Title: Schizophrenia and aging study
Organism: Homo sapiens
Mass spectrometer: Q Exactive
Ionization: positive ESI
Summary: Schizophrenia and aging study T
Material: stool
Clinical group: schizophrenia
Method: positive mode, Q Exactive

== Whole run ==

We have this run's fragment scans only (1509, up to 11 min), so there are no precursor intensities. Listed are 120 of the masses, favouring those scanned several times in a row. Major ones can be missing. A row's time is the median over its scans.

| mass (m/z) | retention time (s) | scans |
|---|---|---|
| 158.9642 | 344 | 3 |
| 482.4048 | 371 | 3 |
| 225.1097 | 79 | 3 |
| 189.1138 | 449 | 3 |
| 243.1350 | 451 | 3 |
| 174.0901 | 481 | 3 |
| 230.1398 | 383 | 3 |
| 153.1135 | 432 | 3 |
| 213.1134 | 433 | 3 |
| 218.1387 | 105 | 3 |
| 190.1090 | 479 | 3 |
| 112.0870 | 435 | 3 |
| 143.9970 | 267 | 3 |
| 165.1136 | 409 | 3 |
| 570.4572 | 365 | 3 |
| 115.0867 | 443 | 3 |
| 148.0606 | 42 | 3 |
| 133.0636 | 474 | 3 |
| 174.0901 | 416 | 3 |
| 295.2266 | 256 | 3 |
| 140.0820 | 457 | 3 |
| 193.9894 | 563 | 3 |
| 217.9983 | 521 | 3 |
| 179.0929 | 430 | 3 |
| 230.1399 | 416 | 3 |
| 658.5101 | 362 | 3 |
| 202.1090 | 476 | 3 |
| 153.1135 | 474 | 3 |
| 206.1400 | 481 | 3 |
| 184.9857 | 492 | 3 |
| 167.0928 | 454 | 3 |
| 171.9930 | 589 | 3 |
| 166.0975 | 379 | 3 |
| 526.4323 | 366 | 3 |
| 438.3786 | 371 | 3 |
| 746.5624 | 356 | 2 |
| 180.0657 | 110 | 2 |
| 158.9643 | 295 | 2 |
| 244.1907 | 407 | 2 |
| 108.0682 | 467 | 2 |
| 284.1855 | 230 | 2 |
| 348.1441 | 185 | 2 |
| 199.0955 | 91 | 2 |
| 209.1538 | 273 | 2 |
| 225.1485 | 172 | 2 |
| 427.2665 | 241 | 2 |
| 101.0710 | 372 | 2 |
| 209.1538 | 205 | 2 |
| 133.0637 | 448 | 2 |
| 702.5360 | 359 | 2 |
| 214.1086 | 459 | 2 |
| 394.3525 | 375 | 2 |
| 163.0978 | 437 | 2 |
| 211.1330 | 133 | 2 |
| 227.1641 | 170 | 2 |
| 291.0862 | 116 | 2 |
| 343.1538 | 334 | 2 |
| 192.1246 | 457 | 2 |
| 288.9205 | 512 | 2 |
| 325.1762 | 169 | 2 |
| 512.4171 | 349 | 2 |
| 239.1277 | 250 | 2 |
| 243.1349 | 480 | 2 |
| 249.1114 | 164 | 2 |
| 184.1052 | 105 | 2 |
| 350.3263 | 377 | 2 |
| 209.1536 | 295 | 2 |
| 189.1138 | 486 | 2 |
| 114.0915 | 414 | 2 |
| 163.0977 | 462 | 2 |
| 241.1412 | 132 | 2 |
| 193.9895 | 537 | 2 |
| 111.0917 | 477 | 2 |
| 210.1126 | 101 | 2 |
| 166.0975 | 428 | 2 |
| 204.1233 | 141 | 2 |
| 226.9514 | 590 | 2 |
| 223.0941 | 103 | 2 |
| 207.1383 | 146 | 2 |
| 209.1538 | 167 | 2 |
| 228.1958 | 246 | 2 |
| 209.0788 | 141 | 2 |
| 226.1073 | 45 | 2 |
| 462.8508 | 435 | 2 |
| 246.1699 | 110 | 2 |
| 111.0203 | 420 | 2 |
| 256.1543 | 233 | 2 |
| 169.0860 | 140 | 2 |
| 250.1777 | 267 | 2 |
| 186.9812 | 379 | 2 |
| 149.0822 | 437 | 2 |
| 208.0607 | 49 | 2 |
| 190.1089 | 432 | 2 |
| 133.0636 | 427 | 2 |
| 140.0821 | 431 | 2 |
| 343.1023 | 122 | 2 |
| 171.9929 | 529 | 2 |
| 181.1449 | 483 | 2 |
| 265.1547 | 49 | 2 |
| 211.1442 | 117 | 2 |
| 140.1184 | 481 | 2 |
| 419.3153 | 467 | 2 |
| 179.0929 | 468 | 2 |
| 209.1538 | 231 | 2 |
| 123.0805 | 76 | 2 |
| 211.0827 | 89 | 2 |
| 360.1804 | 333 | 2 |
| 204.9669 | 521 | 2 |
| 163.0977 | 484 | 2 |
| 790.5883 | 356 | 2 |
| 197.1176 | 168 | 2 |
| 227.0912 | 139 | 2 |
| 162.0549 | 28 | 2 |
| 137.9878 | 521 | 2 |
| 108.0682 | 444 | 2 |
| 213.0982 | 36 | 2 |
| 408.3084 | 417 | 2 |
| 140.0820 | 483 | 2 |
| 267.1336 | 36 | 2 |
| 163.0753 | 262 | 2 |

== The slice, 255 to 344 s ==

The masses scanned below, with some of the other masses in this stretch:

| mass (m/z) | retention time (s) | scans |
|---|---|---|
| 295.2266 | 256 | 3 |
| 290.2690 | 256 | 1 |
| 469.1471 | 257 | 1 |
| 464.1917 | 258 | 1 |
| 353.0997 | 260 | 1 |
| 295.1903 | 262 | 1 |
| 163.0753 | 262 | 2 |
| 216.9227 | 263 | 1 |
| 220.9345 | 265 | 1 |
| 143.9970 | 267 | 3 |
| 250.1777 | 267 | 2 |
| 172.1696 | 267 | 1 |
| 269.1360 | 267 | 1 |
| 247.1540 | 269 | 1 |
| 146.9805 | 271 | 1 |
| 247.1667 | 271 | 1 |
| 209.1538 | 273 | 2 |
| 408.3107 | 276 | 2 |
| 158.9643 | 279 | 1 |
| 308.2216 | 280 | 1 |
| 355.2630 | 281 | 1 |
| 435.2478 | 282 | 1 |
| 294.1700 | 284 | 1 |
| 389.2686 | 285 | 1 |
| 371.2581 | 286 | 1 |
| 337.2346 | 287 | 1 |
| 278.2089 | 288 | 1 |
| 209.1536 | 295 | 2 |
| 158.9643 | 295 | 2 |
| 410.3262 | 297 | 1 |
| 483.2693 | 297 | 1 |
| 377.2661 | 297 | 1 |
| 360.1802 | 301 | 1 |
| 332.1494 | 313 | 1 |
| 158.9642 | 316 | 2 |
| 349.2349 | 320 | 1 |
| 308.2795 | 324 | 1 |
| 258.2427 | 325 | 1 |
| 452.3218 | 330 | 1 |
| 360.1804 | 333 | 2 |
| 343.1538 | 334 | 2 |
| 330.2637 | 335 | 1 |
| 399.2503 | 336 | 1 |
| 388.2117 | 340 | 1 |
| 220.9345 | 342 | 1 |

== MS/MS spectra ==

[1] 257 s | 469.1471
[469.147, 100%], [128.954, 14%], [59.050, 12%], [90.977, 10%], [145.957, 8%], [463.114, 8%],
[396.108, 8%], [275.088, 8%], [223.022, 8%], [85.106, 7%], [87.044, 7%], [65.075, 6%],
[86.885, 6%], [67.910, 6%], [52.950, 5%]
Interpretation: Composition C23H26NaO9+; not identified further. This ion alone may not settle the call.

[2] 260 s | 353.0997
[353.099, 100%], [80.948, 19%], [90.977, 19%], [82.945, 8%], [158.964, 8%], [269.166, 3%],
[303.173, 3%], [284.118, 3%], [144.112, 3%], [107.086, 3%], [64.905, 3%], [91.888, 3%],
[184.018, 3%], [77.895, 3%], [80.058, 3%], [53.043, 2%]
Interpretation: Composition C18H18NaO6+; not identified further. This ion alone may not settle the call.

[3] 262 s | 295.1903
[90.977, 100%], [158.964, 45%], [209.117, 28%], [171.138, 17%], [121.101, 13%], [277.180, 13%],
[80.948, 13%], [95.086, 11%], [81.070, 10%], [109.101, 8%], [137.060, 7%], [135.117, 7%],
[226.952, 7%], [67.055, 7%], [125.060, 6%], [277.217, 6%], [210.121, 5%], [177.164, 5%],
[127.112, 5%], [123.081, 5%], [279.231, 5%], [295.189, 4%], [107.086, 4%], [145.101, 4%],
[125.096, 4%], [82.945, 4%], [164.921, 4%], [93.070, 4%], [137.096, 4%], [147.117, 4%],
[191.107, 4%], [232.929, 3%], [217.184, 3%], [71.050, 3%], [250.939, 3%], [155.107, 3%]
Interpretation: Best ion formula, uncertain: C17H27O4+. Much of the strong signal is not assigned to this ion.

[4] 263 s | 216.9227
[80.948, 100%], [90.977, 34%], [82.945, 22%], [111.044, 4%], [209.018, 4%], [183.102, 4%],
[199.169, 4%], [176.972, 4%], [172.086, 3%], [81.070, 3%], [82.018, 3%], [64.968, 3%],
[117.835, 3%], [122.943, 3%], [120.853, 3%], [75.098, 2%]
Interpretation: Probably not a sample metabolite as such: salt cluster ion, C2O2ClF3Na3+.

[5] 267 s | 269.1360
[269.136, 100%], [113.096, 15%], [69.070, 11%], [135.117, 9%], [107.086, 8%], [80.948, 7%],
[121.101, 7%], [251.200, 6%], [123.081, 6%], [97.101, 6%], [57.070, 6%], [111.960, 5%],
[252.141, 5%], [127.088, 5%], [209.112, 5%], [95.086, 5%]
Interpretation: Best ion formula, uncertain: C12H22NaO5+. The call may need more than this one scan.
Fragment ions: 57.070 C4H9+; 69.070 C5H9+; 95.086 C7H11+ (C5H11NaO5 lost); 97.101 C7H13+ (C5H9NaO5 lost); 107.086 C8H11+; 113.096 C7H13O+ (C5H9NaO4 lost); 121.101 C9H13+; 123.081 C8H11O+; 135.117 C10H15+; 269.136 precursor

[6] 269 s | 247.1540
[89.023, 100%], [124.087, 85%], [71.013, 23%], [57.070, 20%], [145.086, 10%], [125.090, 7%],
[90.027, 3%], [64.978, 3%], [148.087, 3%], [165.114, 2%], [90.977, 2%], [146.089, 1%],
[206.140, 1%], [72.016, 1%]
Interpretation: Tentatively dibutyl (s)-malate, CCCCOC(=O)CC(O)C(=O)OCCCC (C12H22O5, [M+H]+). Likely class: Hydroxy acids and derivatives.
Ranked candidates for C12H22O5 [M+H]+: dibutyl (s)-malate, CCCCOC(=O)CC(O)C(=O)OCCCC: 0.67; other: 0.33
Fragment ions: 57.070 C4H9+ (C8H14O5 lost); 71.013 C3H3O2+ (C9H20O3 lost); 89.023 C3H5O3+ (C9H18O2 lost); 145.086 C7H13O3+ (C5H10O2 lost)

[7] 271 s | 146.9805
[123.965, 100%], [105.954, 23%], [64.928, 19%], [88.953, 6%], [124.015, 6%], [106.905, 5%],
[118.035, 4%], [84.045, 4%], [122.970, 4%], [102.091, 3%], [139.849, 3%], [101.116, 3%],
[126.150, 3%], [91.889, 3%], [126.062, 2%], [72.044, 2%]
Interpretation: Reads as inorganic or metal-containing ion.

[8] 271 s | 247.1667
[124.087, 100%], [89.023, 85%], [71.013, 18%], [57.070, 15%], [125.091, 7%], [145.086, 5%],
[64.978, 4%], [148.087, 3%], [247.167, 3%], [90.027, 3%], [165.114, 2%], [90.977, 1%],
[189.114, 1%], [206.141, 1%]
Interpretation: Composition C14H24NaO2+; not identified further. This ion alone may not settle the call.

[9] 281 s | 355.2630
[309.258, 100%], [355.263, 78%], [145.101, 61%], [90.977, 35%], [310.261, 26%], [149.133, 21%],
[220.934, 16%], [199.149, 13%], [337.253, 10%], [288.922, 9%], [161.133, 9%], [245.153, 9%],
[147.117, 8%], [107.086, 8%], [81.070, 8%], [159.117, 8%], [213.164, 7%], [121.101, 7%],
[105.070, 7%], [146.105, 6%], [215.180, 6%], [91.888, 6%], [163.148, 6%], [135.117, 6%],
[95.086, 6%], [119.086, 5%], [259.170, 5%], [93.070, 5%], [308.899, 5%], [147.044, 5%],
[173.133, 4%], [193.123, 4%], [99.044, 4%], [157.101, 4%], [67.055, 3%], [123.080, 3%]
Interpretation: Tentatively 12-Ketolithocholic acid, CC(CCC(=O)O)C1CCC2C3CCC4CC(O)CCC4(C)C3CC(=O)C12C (C24H38O4, [M+H-2H2O]+). Likely class: Steroids and steroid derivatives.
Ranked candidates for C24H38O4 [M+H-2H2O]+: 12-Ketolithocholic acid, CC(CCC(=O)O)C1CCC2C3CCC4CC(O)CCC4(C)C3CC(=O)C12C: 0.69; other: 0.31
Fragment ions: 81.070 C6H9+; 93.070 C7H9+; 95.086 C7H11+; 105.070 C8H9+; 107.086 C8H11+; 119.086 C9H11+; 121.101 C9H13+; 135.117 C10H15+; 145.101 C11H13+; 147.044 C9H7O2+; 147.117 C11H15+; 149.133 C11H17+; 159.117 C12H15+ (C12H20O2 lost); 161.133 C12H17+ (C12H18O2 lost); 163.148 C12H19+ (C12H16O2 lost); 173.133 C13H17+ (C11H18O2 lost); 193.123 C12H17O2+ (C12H18 lost); 199.149 C15H19+ (C9H16O2 lost); 213.164 C16H21+ (C8H14O2 lost); 215.180 C16H23+ (C8H12O2 lost); 245.153 C16H21O2+ (C8H14 lost); 259.170 C17H23O2+ (C7H12 lost); 309.258 C23H33+ (CH2O2 lost); 337.253 C24H33O+ (H2O lost); 355.263 precursor

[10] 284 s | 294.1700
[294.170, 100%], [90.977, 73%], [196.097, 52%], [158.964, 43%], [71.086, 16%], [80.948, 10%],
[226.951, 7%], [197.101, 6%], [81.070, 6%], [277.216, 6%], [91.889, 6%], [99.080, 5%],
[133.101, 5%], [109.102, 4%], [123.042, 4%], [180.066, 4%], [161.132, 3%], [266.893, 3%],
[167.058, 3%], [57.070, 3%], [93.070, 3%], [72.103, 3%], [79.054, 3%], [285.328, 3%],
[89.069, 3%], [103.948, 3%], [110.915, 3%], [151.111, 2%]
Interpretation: Best ion formula, uncertain: C16H24NO4+. The call may need more than this one scan.

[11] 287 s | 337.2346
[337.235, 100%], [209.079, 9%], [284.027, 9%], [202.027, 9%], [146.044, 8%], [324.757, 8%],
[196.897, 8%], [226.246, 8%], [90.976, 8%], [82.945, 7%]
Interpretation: Best ion formula, uncertain: C18H34NaO4+. A better scan would help confirm this.

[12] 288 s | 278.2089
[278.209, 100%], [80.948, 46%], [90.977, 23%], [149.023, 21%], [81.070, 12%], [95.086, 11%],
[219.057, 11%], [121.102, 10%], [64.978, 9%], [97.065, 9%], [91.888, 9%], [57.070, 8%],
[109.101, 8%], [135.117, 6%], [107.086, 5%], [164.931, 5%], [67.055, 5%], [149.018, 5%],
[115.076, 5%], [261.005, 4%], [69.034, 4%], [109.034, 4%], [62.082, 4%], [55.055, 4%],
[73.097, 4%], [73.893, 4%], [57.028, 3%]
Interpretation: Composition C15H29NNaO2+; not identified further. This ion alone may not settle the call.

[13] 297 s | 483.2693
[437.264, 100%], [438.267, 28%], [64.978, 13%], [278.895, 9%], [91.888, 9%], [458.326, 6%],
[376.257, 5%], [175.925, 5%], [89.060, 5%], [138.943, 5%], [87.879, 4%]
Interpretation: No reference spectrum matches. Candidate ion formulas, none certain: C24H39N2O8+, score 0.23. Mass differences fit CH2O2 to 437.264.

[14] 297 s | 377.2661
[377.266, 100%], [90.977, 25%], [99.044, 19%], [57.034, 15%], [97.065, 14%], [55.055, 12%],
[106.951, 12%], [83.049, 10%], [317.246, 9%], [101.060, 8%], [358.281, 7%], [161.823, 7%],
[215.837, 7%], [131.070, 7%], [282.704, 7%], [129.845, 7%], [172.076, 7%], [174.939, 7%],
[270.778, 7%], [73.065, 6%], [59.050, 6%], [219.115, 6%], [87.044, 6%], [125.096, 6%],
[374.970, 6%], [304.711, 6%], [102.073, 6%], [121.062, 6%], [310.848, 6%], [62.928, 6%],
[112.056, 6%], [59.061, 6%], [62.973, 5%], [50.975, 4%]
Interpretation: Best ion formula, uncertain: C21H38NaO4+. A better scan would help confirm this.

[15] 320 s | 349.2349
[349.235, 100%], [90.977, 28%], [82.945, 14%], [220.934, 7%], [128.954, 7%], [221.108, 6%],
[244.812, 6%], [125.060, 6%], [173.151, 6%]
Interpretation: Composition C19H34NaO4+; not identified further. This ion alone may not settle the call.

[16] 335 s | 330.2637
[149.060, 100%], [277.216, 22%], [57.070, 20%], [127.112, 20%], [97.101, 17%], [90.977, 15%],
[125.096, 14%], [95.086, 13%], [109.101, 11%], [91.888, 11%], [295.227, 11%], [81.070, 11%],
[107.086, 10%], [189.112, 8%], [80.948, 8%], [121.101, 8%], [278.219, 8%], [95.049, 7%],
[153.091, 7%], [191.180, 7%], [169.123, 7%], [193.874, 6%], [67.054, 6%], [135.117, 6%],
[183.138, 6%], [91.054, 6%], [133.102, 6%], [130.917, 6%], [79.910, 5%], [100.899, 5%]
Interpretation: C18H36NO4+; most likely C18H32O4 as [M+NH4]+. No structure assigned.
Fragment ions: 57.070 C4H9+; 67.054 C5H7+; 81.070 C6H9+; 91.054 C7H7+; 95.049 C6H7O+; 95.086 C7H11+; 97.101 C7H13+; 107.086 C8H11+; 109.101 C8H13+; 121.101 C9H13+; 125.096 C8H13O+; 127.112 C8H15O+; 133.102 C10H13+; 135.117 C10H15+; 149.060 C9H9O2+; 153.091 C9H13O2+; 169.123 C10H17O2+ (C8H19NO2 lost); 183.138 C11H19O2+ (C7H17NO2 lost); 189.112 C9H17O4+ (C9H19N lost); 277.216 C18H29O2+ (2 H2O + NH3 lost); 295.227 C18H31O3+ (H2O + NH3 lost)

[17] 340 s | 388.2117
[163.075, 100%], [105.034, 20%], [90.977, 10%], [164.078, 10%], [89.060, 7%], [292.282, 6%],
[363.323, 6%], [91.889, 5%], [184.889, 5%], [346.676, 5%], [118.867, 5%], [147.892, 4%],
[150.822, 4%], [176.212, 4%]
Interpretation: C22H30NO5+; most likely C22H26O5 as [M+NH4]+. No structure assigned. A better scan would help confirm this.
Fragment ions: 105.034 C7H5O+; 163.075 C10H11O2+

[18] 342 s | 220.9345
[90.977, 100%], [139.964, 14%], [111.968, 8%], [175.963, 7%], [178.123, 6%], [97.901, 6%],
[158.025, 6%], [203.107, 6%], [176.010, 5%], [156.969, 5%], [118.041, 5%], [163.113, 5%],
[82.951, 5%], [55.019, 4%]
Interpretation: Reads as inorganic or metal-containing ion.

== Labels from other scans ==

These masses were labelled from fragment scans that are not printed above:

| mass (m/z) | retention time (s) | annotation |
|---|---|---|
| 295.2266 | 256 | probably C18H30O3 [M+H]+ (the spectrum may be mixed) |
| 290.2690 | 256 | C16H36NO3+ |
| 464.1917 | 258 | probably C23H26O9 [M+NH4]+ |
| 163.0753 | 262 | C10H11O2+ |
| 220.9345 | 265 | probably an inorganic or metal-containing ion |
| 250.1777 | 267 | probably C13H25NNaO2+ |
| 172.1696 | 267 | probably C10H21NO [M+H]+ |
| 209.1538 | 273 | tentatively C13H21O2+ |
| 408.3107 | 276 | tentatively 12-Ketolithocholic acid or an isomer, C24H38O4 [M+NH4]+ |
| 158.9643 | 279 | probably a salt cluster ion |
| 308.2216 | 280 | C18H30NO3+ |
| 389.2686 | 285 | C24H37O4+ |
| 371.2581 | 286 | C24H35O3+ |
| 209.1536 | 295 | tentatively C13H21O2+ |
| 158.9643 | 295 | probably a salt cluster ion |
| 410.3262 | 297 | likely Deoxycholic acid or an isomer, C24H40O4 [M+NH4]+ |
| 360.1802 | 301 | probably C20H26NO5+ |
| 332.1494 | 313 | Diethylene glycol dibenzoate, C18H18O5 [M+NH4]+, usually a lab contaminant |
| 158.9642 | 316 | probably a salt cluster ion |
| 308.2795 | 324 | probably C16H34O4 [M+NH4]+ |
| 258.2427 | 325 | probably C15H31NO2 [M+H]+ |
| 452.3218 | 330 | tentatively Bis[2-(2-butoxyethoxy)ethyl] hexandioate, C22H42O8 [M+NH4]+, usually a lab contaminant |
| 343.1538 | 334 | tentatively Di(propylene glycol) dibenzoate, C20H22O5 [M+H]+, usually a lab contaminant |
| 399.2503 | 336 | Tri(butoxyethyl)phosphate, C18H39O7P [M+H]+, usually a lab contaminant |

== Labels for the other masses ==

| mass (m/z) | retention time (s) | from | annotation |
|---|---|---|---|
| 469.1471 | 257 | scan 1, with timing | probably [M+Na]+ of the molecule that gives 464.1917 (C23H26O9) |
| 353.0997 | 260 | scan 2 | probably C18H18NaO6+ |
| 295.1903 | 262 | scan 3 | tentatively C17H27O4+ (the spectrum may be mixed) |
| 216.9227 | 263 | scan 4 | probably a salt cluster ion |
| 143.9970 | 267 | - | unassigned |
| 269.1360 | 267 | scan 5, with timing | probably [M+Na]+ of the molecule that gives 247.1540 (tentatively dibutyl (s)-malate), usually a lab contaminant |
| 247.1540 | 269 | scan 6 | tentatively dibutyl (s)-malate, C12H22O5 [M+H]+, usually a lab contaminant |
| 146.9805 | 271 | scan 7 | probably an inorganic or metal-containing ion |
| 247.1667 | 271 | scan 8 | probably C14H24NaO2+ |
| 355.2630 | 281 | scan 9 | tentatively 12-Ketolithocholic acid, C24H38O4 [M+H-2H2O]+ |
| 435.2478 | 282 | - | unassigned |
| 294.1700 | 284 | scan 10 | tentatively C16H24NO4+ |
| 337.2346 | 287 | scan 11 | tentatively C18H34NaO4+ |
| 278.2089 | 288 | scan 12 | probably C15H29NNaO2+ |
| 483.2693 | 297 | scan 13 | unassigned |
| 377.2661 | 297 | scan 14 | tentatively C21H38NaO4+ |
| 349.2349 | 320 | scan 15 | probably C19H34NaO4+ |
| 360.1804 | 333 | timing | probably [M+NH4]+ of the molecule that gives 343.1538 (tentatively Di(propylene glycol) dibenzoate), usually a lab contaminant |
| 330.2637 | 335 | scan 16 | probably C18H32O4 [M+NH4]+ |
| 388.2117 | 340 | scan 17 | probably C22H26O5 [M+NH4]+ |
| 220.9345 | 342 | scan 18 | probably an inorganic or metal-containing ion |

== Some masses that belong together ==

- At 258 s, 2 masses probably come from one molecule, C23H26O9: 464.1917 [M+NH4]+ and 469.1471 [M+Na]+.
- At 269 s, 2 masses probably come from one molecule, tentatively dibutyl (s)-malate (C12H22O5), usually a lab contaminant: 247.1540 [M+H]+ and 269.1360 [M+Na]+.
- At 334 s, 2 masses probably come from one molecule, tentatively Di(propylene glycol) dibenzoate (C20H22O5), usually a lab contaminant: 343.1538 [M+H]+ and 360.1804 [M+NH4]+.